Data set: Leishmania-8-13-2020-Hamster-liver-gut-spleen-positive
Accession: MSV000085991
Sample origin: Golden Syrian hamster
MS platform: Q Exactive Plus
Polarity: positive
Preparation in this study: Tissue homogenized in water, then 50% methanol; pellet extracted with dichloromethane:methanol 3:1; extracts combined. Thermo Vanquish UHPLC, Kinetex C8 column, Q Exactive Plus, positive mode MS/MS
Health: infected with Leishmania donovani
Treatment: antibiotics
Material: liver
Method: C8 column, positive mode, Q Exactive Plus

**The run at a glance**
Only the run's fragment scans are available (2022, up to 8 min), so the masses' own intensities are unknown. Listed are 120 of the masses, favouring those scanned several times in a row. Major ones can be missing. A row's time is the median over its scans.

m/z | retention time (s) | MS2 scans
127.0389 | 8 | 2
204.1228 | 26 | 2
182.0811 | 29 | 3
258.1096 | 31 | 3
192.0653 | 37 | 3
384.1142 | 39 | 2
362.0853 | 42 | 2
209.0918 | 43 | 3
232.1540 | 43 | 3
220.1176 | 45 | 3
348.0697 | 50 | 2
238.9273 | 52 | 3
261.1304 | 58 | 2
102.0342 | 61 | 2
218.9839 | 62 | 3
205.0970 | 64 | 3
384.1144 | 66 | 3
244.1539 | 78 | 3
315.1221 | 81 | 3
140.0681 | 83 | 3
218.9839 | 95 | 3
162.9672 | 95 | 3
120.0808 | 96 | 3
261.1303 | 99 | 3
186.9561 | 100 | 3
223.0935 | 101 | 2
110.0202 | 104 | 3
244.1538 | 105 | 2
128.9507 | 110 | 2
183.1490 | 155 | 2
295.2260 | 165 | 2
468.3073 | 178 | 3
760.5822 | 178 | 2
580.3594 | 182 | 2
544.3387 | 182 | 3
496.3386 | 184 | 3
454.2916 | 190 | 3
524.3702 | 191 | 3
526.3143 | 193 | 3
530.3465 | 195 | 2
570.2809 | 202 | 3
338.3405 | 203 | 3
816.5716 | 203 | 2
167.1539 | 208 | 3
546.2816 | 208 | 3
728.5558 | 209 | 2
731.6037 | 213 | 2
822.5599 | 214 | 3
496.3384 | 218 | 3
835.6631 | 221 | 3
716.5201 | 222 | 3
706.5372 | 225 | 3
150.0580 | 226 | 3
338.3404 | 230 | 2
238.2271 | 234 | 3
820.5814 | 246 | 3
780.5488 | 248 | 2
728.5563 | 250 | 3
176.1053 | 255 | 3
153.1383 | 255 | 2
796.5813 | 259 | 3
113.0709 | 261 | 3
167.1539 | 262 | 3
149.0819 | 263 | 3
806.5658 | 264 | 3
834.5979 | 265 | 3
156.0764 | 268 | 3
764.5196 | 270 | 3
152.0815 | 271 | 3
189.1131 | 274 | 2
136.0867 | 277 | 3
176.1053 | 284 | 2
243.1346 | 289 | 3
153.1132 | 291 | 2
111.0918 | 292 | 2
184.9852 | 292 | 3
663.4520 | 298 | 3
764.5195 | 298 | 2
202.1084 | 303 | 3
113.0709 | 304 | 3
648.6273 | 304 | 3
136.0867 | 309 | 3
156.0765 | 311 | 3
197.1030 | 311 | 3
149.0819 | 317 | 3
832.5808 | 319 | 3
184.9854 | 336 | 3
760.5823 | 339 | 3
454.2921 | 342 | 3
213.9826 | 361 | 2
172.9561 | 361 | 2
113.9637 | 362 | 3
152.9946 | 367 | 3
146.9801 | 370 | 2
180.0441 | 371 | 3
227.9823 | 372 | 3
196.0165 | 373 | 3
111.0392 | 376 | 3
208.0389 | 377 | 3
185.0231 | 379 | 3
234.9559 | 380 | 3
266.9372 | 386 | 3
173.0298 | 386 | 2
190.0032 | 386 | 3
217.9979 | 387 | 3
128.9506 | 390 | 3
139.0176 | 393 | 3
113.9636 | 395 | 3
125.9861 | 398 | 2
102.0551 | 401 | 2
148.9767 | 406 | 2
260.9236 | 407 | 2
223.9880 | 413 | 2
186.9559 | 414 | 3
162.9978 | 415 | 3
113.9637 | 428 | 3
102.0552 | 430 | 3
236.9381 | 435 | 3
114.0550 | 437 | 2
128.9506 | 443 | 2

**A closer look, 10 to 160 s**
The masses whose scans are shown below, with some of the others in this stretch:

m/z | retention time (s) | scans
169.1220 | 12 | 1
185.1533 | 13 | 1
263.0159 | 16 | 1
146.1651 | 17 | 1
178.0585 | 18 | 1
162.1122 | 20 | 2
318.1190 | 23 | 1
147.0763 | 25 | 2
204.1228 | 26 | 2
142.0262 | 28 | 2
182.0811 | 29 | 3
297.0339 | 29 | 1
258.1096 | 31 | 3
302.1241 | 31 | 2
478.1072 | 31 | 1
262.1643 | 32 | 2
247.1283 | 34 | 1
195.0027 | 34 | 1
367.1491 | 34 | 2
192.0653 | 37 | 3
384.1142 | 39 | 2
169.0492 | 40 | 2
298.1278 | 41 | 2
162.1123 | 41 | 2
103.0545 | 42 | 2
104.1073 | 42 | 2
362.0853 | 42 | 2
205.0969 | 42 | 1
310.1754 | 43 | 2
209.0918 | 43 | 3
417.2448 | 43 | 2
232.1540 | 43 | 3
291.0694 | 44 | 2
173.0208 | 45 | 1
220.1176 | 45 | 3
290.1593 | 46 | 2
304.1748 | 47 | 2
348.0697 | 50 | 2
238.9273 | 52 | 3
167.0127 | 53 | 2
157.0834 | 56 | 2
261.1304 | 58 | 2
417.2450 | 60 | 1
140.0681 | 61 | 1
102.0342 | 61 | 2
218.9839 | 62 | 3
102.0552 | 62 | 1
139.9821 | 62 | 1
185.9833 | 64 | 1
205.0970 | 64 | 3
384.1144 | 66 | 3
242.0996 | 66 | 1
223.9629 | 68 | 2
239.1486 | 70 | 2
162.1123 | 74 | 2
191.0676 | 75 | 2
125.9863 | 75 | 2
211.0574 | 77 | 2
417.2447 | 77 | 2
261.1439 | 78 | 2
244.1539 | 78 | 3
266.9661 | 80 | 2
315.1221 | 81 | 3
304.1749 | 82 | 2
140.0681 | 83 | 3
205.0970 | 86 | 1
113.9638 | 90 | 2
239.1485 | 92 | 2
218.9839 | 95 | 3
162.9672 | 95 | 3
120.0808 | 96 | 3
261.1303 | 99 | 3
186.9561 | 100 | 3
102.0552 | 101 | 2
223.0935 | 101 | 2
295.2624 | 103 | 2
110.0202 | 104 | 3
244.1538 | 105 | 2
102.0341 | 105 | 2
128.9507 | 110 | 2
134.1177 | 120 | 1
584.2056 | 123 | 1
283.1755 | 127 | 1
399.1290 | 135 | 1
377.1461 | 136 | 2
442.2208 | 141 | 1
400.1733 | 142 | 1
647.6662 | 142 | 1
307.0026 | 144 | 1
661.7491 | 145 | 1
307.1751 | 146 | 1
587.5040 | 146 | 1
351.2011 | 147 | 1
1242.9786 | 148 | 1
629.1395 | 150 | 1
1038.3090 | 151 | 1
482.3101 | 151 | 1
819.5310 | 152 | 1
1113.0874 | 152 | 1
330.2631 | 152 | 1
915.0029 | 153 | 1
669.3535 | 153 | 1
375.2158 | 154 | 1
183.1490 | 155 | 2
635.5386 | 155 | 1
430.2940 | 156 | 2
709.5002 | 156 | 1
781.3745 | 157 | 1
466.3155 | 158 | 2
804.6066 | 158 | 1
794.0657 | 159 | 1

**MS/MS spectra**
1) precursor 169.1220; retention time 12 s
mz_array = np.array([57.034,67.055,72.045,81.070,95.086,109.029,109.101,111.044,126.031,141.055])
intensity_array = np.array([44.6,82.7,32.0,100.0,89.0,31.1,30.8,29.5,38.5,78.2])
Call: Precursor loses C2H4O2 to 109.101. Small ions: 109.101 C8H13+, 95.086 C7H11+, 81.070 C6H9+, 67.055 C5H7+, 57.034 C3H5O+.

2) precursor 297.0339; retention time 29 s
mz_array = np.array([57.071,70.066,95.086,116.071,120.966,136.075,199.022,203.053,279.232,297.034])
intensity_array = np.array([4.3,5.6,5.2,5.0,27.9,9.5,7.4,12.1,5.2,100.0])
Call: Small ions: 95.086 C7H11+, 70.066 C4H8N+, 57.071 C4H9+. Possible markers: 70.066 (proline immonium).

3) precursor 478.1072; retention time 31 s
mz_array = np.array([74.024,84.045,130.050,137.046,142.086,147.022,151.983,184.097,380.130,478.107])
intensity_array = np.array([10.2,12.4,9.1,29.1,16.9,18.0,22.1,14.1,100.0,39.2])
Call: Small ions: 130.050 C5H8NO3+, 84.045 C4H6NO+, 74.024 C2H4NO2+.

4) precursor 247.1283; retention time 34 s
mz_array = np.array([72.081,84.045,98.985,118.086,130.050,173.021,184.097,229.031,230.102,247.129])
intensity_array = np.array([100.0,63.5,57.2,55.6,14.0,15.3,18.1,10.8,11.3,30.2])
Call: [M+H]+ of C10H18N2O5; best candidate, uncertain: gamma-glutamylvaline, CC(C)C(NC(=O)CCC(N)C(=O)O)C(=O)O.
Possible structures for C10H18N2O5 [M+H]+ (probability): gamma-glutamylvaline, CC(C)C(NC(=O)CCC(N)C(=O)O)C(=O)O 0.67 | 2-amino-5-[[(1S)-1-carboxybutyl]amino]-5-oxopentanoic acid, CCCC(NC(=O)CCC(N)C(=O)O)C(=O)O 0.04 | something else 0.29
Peaks: 72.081 C4H10N+ | 84.045 C4H6NO+ | 118.086 C5H12NO2+ | 130.050 C5H8NO3+ | 184.097 C9H14NO3+ loss of CH5NO2 | 230.102 C10H16NO5+ loss of NH3 | 247.129 C10H19N2O5+ (precursor)

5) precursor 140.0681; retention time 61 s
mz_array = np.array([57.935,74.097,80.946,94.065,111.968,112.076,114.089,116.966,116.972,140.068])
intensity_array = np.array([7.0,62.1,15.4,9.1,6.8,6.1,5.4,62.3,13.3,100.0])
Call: Likely inorganic or metal-containing ion. A better scan would help confirm this.

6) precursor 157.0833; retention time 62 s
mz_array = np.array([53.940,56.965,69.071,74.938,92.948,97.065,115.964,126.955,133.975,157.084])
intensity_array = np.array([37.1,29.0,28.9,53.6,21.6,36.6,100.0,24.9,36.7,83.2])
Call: Ion formula probably C6H14NaO3+. This spectrum alone may not be enough to confirm it. Much of the strong signal is not assigned to this ion.

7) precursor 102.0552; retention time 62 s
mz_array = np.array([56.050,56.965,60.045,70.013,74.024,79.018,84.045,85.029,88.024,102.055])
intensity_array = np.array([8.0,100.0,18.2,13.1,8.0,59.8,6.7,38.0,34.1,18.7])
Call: Ion formula probably C4H8NO2+. Much of the strong signal is not assigned to this ion.

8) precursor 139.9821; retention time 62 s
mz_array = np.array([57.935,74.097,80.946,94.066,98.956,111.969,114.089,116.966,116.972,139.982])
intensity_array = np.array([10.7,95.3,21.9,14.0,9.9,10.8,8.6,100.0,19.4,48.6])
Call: Likely inorganic or metal-containing ion. A better scan would help confirm this.

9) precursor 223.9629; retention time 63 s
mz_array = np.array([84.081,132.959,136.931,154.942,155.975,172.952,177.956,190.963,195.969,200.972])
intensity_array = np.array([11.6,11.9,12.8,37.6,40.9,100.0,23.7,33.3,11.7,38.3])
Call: Likely inorganic or metal-containing ion.

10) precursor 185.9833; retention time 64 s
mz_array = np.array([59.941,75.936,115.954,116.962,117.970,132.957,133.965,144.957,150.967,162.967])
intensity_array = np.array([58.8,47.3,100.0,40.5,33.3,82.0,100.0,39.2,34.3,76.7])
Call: Likely inorganic or metal-containing ion.

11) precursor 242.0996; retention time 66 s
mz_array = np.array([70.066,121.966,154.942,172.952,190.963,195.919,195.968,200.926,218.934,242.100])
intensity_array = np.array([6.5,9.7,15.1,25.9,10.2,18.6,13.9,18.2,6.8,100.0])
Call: Ion formula C9H17NNaO5+; adduct and structure open. A better scan would help confirm this. Much of the strong signal is not assigned to this ion.

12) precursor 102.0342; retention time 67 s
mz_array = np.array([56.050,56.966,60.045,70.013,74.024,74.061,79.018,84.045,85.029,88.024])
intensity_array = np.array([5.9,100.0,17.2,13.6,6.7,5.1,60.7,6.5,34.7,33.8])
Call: Not annotated.

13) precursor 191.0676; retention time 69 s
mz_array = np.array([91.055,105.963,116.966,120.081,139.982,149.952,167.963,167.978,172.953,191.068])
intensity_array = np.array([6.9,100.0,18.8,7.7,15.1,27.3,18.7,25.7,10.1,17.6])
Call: Ion formula probably C9H12NaO3+. This ion alone may not settle the call. Much of the strong signal is not assigned to this ion.

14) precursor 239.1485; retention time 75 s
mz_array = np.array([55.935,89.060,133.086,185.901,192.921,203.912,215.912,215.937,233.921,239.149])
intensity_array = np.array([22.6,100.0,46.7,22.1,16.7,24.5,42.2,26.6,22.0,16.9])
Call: [M+H]+ of C10H22O6, probably pentaethylene glycol, OCCOCCOCCOCCOCCO. Much of the strong signal is not assigned to this ion.

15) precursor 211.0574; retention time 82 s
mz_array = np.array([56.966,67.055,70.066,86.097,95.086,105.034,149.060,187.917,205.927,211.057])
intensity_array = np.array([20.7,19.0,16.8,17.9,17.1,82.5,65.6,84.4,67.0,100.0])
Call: Small ions: 67.055 C5H7+.

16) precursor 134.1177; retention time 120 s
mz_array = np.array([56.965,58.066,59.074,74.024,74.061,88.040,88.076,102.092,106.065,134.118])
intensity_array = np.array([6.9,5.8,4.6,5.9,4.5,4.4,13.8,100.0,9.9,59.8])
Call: Ion formula probably C6H16NO2+.
Peaks: 58.066 C3H8N+ loss of C3H8O2 | 74.061 C3H8NO+ loss of C3H8O | 88.076 C4H10NO+ loss of C2H6O | 102.092 C5H12NO+ loss of CH4O | 134.118 C6H16NO2+ (precursor)

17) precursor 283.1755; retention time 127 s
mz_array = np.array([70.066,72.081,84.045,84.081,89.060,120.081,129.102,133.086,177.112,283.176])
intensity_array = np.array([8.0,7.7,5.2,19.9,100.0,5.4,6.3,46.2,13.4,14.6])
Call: Candidate ion formulas, none certain: C13H23N4O3+, score 0.67. The first would be C13H22N4O3 as [M+H]+. If C13H23N4O3+: peaks explained: 129.102 C6H13N2O+, 120.081 C8H10N+, 84.081 C5H10N+, 84.045 C4H6NO+, 72.081 C4H10N+, 70.066 C4H8N+.

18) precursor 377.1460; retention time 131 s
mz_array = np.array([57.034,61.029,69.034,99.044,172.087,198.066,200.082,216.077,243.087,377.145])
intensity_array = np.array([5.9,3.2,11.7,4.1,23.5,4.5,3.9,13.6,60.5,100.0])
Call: [M+H]+, C17H20N4O6, Cc1cc2nc3c(=O)[nH]c(=O)nc-3n(CC(O)C(O)C(O)CO)c2cc1C, Riboflavin [level 2].
Peaks: 57.034 C3H5O+ | 61.029 C2H5O2+ | 69.034 C4H5O+ | 99.044 C5H7O2+ | 172.087 C10H10N3+ | 198.066 C11H8N3O+ | 200.082 C11H10N3O+ | 216.077 C11H10N3O2+ | 377.145 C17H21N4O6+ (precursor)

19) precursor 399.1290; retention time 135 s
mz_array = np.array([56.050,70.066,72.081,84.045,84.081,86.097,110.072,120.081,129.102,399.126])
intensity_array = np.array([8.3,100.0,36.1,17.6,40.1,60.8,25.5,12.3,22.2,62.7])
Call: Comes out with scan 18, and the two masses fit one molecule, C17H20N4O6, as [M+H]+ there and [M+Na]+ here. [M+Na]+ of C17H20N4O6, probably Riboflavin, Cc1cc2nc3c(=O)[nH]c(=O)nc-3n(CC(O)C(O)C(O)CO)c2cc1C.
Possible structures for C17H20N4O6 [M+Na]+ (probability): Riboflavin, Cc1cc2nc3c(=O)[nH]c(=O)nc-3n(CC(O)C(O)C(O)CO)c2cc1C 0.74 | something else 0.26
Peaks: 56.050 C3H6N+ | 70.066 C4H8N+ | 72.081 C4H10N+ | 84.045 C4H6NO+ | 84.081 C5H10N+ | 86.097 C5H12N+ | 110.072 C5H8N3+ | 120.081 C8H10N+ | 129.102 C6H13N2O+ | 399.126 C17H20N4NaO6+ (precursor)

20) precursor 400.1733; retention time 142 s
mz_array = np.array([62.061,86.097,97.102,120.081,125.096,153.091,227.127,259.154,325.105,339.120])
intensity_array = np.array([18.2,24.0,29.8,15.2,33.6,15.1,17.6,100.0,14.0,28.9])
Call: Candidate ion formulas, none certain: C15H31NO9P+, score 0.68. The first would be C15H30NO9P as [M+H]+. If C15H31NO9P+: assigned product ions: 339.120 C13H24O8P+, 325.105 C12H22O8P+, 259.154 C13H23O5+, 227.127 C12H19O4+, 153.091 C9H13O2+, 125.096 C8H13O+, 120.081 C8H10N+, 97.102 C7H13+, 86.097 C5H12N+, 62.061 C2H8NO+.

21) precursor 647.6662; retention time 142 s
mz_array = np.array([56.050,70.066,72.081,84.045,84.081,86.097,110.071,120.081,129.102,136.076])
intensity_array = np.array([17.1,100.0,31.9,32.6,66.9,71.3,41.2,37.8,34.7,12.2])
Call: Small ions: 120.081 C8H10N+, 110.071 C5H8N3+, 86.097 C5H12N+, 84.081 C5H10N+, 84.045 C4H6NO+, 72.081 C4H10N+, 70.066 C4H8N+, 56.050 C3H6N+. Possible markers: 120.081 (phenylalanine immonium), 110.071 (histidine immonium), 84.081 (lysine or pipecolate immonium).

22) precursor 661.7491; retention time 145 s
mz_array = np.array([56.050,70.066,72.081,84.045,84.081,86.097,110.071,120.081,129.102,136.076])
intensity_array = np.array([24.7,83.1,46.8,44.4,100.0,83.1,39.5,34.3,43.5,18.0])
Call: Small ions: 120.081 C8H10N+, 110.071 C5H8N3+, 86.097 C5H12N+, 84.081 C5H10N+, 84.045 C4H6NO+, 72.081 C4H10N+, 70.066 C4H8N+, 56.050 C3H6N+. Possible markers: 120.081 (phenylalanine immonium), 110.071 (histidine immonium), 84.081 (lysine or pipecolate immonium).

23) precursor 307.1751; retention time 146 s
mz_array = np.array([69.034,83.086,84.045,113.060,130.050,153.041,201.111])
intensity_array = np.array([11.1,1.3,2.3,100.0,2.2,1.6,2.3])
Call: Candidate ion formulas, none certain: C14H27O7+, score 0.52; C15H23N4O3+, score 0.29. The first would be C14H26O7 as [M+H]+. If C14H27O7+: fragments: 113.060 C6H9O2+, 69.034 C4H5O+.

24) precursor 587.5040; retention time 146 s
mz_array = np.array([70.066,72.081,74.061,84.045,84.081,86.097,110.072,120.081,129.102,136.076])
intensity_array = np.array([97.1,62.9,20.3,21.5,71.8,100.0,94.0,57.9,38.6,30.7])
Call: Small ions: 120.081 C8H10N+, 110.072 C5H8N3+, 86.097 C5H12N+, 84.081 C5H10N+, 84.045 C4H6NO+, 74.061 C3H8NO+, 72.081 C4H10N+, 70.066 C4H8N+. Possible markers: 120.081 (phenylalanine immonium), 110.072 (histidine immonium), 86.097 (leucine or isoleucine immonium).

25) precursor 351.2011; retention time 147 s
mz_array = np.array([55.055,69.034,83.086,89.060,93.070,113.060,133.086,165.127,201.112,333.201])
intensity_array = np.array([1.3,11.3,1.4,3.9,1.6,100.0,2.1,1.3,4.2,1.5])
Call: Candidate ion formulas, none certain: C16H31O8+, score 0.84. The first would be C16H30O8 as [M+H]+. If C16H31O8+: assigned product ions: 201.112 C10H17O4+, 113.060 C6H9O2+, 69.034 C4H5O+.

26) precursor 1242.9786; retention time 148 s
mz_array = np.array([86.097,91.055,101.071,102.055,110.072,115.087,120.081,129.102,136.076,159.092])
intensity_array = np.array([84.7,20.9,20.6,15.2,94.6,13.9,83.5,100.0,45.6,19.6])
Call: Small ions: 159.092 C10H11N2+, 120.081 C8H10N+, 115.087 C5H11N2O+, 110.072 C5H8N3+, 102.055 C4H8NO2+, 101.071 C4H9N2O+, 91.055 C7H7+, 86.097 C5H12N+. Possible markers: 159.092 (tryptophan immonium), 120.081 (phenylalanine immonium), 110.072 (histidine immonium).

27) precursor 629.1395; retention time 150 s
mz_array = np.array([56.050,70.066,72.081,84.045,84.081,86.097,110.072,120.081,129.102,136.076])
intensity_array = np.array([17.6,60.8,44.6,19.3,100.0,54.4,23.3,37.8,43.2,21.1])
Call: Small ions: 120.081 C8H10N+, 110.072 C5H8N3+, 86.097 C5H12N+, 84.081 C5H10N+, 84.045 C4H6NO+, 72.081 C4H10N+, 70.066 C4H8N+, 56.050 C3H6N+. Possible markers: 120.081 (phenylalanine immonium), 110.072 (histidine immonium), 86.097 (leucine or isoleucine immonium).

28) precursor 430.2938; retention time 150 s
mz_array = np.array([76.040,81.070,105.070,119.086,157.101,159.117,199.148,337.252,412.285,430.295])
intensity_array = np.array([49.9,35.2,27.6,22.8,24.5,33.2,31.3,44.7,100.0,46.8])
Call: [M+H-2H2O]+ of C26H43NO6, probably glycocholic acid, CC(CCC(=O)NCC(=O)O)C1CCC2C3C(O)CC4CC(O)CCC4(C)C3CC(O)C12C.
Possible structures for C26H43NO6 [M+H-2H2O]+ (probability): glycocholic acid, CC(CCC(=O)NCC(=O)O)C1CCC2C3C(O)CC4CC(O)CCC4(C)C3CC(O)C12C 0.83 | something else 0.17
Peaks: 76.040 C2H6NO2+ | 81.070 C6H9+ | 105.070 C8H9+ | 119.086 C9H11+ | 157.101 C12H13+ | 159.117 C12H15+ | 199.148 C15H19+ | 412.285 C26H38NO3+ loss of H2O | 430.295 C26H40NO4+ (precursor)

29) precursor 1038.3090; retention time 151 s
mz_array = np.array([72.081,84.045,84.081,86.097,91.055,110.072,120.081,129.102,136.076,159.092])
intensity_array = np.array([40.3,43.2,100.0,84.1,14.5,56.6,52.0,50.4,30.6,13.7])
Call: Small ions: 159.092 C10H11N2+, 120.081 C8H10N+, 110.072 C5H8N3+, 91.055 C7H7+, 86.097 C5H12N+, 84.081 C5H10N+, 84.045 C4H6NO+, 72.081 C4H10N+. Possible markers: 120.081 (phenylalanine immonium), 110.072 (histidine immonium), 86.097 (leucine or isoleucine immonium).

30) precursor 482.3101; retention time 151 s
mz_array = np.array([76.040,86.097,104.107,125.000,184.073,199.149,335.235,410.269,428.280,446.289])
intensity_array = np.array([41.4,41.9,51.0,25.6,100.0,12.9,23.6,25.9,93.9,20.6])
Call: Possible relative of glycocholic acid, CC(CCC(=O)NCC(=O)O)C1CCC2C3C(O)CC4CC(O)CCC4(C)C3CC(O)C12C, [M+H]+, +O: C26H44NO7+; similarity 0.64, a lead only. Candidate ion formulas, none certain: C26H44NO7+, score 0.76. If C26H44NO7+: fragment formulas: 446.289 C26H40NO5+, 428.280 C26H38NO4+, 410.269 C26H36NO3+, 199.149 C15H19+, 104.107 C5H14NO+, 86.097 C5H12N+, 76.040 C2H6NO2+. Precursor loses 3 H2O to 428.280.

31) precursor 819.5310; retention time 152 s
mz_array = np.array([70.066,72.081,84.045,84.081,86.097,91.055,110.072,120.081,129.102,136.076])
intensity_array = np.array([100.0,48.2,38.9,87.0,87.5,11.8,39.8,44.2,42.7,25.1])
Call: Small ions: 120.081 C8H10N+, 110.072 C5H8N3+, 91.055 C7H7+, 86.097 C5H12N+, 84.081 C5H10N+, 84.045 C4H6NO+, 72.081 C4H10N+, 70.066 C4H8N+. Possible markers: 120.081 (phenylalanine immonium), 110.072 (histidine immonium), 86.097 (leucine or isoleucine immonium).

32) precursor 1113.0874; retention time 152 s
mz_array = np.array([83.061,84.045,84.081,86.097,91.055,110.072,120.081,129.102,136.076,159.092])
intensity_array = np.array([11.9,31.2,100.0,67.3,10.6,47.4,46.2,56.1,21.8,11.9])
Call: Small ions: 159.092 C10H11N2+, 120.081 C8H10N+, 110.072 C5H8N3+, 91.055 C7H7+, 86.097 C5H12N+, 84.081 C5H10N+, 84.045 C4H6NO+, 83.061 C4H7N2+. Possible markers: 120.081 (phenylalanine immonium), 110.072 (histidine immonium), 86.097 (leucine or isoleucine immonium).

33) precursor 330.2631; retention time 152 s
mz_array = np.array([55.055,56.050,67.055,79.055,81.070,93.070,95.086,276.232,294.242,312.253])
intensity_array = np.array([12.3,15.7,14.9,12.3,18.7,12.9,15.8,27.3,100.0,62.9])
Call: A weak lead: SPB 18:2;O4, C18H35NO4, [M+H]+.
Peaks: 55.055 C4H7+ | 56.050 C3H6N+ | 67.055 C5H7+ | 79.055 C6H7+ | 81.070 C6H9+ | 93.070 C7H9+ | 95.086 C7H11+ | 276.232 C18H30NO+ loss of 3 H2O | 294.242 C18H32NO2+ loss of 2 H2O | 312.253 C18H34NO3+ loss of H2O

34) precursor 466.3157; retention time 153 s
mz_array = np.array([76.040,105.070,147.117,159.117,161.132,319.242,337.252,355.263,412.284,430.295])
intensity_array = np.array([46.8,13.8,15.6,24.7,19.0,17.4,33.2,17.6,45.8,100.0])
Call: Elutes with scan 28, and together they fit one molecule, C26H43NO6, as [M+H-2H2O]+ there and [M+H]+ here. glycocholic acid, C26H43NO6, [M+H]+, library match (level 2). SMILES CC(CCC(=O)NCC(=O)O)C1CCC2C3C(O)CC4CC(O)CCC4(C)C3CC(O)C12C Ambiguous: glycohyocholic acid (CC(CCC(=O)NCC(=O)O)C1CCC2C3C(O)C(O)C4CC(O)CCC4(C)C3CCC12C) fits too.
Peaks: 76.040 C2H6NO2+ | 105.070 C8H9+ | 147.117 C11H15+ | 159.117 C12H15+ | 161.132 C12H17+ | 319.242 C24H31+ | 337.252 C24H33O+ | 412.284 C26H38NO3+ loss of 3 H2O | 430.295 C26H40NO4+ loss of 2 H2O

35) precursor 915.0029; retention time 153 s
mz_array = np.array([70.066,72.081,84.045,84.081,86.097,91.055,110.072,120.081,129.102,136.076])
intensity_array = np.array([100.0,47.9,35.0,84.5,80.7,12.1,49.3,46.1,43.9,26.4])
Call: Small ions: 120.081 C8H10N+, 110.072 C5H8N3+, 91.055 C7H7+, 86.097 C5H12N+, 84.081 C5H10N+, 84.045 C4H6NO+, 72.081 C4H10N+, 70.066 C4H8N+. Possible markers: 120.081 (phenylalanine immonium), 110.072 (histidine immonium), 86.097 (leucine or isoleucine immonium).

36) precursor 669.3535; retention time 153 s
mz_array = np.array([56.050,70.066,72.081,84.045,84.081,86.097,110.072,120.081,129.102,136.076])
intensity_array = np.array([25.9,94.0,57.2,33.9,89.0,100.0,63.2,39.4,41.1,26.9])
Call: Small ions: 120.081 C8H10N+, 110.072 C5H8N3+, 86.097 C5H12N+, 84.081 C5H10N+, 84.045 C4H6NO+, 72.081 C4H10N+, 70.066 C4H8N+, 56.050 C3H6N+. Possible markers: 120.081 (phenylalanine immonium), 110.072 (histidine immonium), 84.081 (lysine or pipecolate immonium).

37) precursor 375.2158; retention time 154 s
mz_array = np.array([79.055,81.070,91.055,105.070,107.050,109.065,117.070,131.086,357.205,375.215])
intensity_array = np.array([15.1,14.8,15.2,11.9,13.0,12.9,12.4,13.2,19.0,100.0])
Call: Small ions: 131.086 C10H11+, 117.070 C9H9+, 107.050 C7H7O+, 105.070 C8H9+, 91.055 C7H7+, 81.070 C6H9+, 79.055 C6H7+. Possible markers: 91.055 (benzyl or tropylium).

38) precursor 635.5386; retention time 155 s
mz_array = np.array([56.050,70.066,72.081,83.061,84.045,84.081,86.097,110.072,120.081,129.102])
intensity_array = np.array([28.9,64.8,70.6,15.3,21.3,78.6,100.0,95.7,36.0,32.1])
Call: Small ions: 120.081 C8H10N+, 110.072 C5H8N3+, 86.097 C5H12N+, 84.081 C5H10N+, 84.045 C4H6NO+, 83.061 C4H7N2+, 72.081 C4H10N+, 70.066 C4H8N+, 56.050 C3H6N+. Possible markers: 120.081 (phenylalanine immonium), 110.072 (histidine immonium), 84.081 (lysine or pipecolate immonium).

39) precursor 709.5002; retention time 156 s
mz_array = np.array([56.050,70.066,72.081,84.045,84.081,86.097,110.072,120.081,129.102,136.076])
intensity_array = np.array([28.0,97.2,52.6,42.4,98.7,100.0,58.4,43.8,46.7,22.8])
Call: Small ions: 120.081 C8H10N+, 110.072 C5H8N3+, 86.097 C5H12N+, 84.081 C5H10N+, 84.045 C4H6NO+, 72.081 C4H10N+, 70.066 C4H8N+, 56.050 C3H6N+. Possible markers: 120.081 (phenylalanine immonium), 110.072 (histidine immonium), 86.097 (leucine or isoleucine immonium).

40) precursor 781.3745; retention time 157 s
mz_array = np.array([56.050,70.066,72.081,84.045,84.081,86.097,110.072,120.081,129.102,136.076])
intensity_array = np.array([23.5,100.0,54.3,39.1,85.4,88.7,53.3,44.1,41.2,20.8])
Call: Small ions: 120.081 C8H10N+, 110.072 C5H8N3+, 86.097 C5H12N+, 84.081 C5H10N+, 84.045 C4H6NO+, 72.081 C4H10N+, 70.066 C4H8N+, 56.050 C3H6N+. Possible markers: 120.081 (phenylalanine immonium), 110.072 (histidine immonium), 86.097 (leucine or isoleucine immonium).

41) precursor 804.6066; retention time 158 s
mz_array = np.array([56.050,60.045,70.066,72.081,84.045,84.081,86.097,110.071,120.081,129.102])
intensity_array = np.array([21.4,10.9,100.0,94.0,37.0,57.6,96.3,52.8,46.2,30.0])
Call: Small ions: 120.081 C8H10N+, 110.071 C5H8N3+, 86.097 C5H12N+, 84.081 C5H10N+, 84.045 C4H6NO+, 72.081 C4H10N+, 70.066 C4H8N+, 60.045 C2H6NO+, 56.050 C3H6N+. Possible markers: 120.081 (phenylalanine immonium), 110.071 (histidine immonium), 86.097 (leucine or isoleucine immonium).

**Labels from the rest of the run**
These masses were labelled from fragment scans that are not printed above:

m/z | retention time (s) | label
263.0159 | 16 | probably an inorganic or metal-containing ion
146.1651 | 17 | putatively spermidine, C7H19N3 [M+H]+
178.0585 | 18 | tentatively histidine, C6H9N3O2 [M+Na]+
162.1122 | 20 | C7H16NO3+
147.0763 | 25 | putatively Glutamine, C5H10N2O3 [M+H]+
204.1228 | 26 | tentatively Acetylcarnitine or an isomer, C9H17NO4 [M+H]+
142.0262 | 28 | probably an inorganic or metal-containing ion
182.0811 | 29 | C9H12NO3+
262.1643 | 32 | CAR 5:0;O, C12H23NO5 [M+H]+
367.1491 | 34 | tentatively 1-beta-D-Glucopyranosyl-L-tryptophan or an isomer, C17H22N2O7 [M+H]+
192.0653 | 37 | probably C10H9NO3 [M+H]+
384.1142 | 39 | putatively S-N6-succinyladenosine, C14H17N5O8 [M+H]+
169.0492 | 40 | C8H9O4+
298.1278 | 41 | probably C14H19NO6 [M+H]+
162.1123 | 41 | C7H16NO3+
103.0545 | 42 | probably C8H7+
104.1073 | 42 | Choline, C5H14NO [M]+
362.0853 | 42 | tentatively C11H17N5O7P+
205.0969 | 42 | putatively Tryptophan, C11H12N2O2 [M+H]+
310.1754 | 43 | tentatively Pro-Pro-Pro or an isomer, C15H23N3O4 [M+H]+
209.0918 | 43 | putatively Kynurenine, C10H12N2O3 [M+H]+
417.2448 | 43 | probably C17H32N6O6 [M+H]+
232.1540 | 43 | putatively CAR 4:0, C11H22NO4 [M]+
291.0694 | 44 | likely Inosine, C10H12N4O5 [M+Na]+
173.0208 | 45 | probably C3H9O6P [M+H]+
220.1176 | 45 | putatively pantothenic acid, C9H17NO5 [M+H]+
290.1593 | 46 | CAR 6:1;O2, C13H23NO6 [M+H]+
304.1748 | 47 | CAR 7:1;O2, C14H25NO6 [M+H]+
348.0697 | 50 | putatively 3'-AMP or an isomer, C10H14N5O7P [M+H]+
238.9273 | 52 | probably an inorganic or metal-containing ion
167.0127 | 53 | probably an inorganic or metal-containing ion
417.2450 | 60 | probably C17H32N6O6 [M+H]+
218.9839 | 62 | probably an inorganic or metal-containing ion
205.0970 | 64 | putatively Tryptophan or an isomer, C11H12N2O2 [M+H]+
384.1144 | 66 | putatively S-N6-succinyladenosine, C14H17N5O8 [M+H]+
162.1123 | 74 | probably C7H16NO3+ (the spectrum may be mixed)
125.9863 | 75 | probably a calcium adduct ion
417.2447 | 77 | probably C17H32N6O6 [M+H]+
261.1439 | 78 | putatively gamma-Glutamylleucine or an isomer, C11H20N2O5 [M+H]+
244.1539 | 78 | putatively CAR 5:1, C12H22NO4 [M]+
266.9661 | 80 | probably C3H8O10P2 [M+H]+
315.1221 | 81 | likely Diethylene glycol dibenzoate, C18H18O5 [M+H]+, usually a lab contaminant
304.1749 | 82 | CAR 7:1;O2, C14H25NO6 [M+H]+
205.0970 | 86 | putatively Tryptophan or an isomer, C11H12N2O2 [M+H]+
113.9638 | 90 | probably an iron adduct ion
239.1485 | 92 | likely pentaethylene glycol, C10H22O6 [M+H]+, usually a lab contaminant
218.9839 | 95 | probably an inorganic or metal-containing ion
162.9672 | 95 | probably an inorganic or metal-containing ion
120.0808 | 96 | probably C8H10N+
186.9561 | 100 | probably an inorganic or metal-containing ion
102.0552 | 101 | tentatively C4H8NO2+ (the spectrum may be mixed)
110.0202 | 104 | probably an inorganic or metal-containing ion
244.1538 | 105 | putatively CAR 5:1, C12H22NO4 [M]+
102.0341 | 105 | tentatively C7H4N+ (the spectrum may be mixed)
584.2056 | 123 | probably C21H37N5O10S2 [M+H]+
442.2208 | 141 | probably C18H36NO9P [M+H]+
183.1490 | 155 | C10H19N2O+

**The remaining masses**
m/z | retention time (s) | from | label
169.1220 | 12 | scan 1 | unassigned
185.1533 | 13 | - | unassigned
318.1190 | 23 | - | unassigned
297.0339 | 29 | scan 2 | unassigned
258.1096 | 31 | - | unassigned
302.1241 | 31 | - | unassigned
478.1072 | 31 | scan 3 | unassigned
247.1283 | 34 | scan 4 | tentatively gamma-glutamylvaline, C10H18N2O5 [M+H]+
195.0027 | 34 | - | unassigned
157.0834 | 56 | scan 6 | tentatively C6H14NaO3+ (the spectrum may be mixed)
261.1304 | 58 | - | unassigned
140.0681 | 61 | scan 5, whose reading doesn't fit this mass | unassigned
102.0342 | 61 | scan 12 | unassigned
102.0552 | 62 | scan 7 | tentatively C4H8NO2+ (the spectrum may be mixed)
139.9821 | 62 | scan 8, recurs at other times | probably an inorganic or metal-containing ion (perhaps background, or a peak's tail)
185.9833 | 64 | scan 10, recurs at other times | probably an inorganic or metal-containing ion (perhaps background, or a peak's tail)
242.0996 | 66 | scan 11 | probably C9H17NNaO5+ (the spectrum may be mixed)
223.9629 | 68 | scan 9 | probably an inorganic or metal-containing ion
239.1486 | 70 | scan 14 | likely pentaethylene glycol, C10H22O6 [M+H]+ (the spectrum may be mixed), usually a lab contaminant
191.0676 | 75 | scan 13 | tentatively C9H12NaO3+ (the spectrum may be mixed)
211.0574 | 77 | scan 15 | unassigned
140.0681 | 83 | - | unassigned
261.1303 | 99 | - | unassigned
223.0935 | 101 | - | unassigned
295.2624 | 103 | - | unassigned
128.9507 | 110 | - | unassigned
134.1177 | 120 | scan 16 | tentatively C6H16NO2+
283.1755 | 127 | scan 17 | unassigned
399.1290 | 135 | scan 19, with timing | probably [M+Na]+ of the molecule that gives 377.1461 (putatively Riboflavin)
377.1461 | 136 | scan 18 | putatively Riboflavin, C17H20N4O6 [M+H]+
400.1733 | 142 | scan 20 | unassigned
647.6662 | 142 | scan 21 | unassigned
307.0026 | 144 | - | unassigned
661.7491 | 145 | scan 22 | unassigned
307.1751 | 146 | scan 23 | unassigned
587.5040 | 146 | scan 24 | unassigned
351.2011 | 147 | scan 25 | unassigned
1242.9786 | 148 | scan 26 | unassigned
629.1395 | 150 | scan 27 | unassigned
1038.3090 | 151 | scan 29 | unassigned
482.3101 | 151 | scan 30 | unassigned
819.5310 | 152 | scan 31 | unassigned
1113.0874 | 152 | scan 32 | unassigned
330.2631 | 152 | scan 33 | tentatively SPB 18:2;O4, C18H35NO4 [M+H]+
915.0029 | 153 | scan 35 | unassigned
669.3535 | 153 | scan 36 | unassigned
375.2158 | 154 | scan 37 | unassigned
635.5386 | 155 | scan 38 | unassigned
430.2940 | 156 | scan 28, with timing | probably [M+H-2H2O]+ of the molecule that gives 466.3155 (putatively glycocholic acid or an isomer)
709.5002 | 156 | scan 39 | unassigned
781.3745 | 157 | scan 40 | unassigned
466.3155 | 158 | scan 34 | putatively glycocholic acid or an isomer, C26H43NO6 [M+H]+
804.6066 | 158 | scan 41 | unassigned
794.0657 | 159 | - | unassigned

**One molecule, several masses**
- At 136 s, 2 masses probably come from one molecule, putatively Riboflavin (C17H20N4O6): 377.1461 [M+H]+ and 399.1290 [M+Na]+.
- At 158 s, 2 masses probably come from one molecule, putatively glycocholic acid or an isomer (C26H43NO6): 466.3155 [M+H]+ and 430.2940 [M+H-2H2O]+.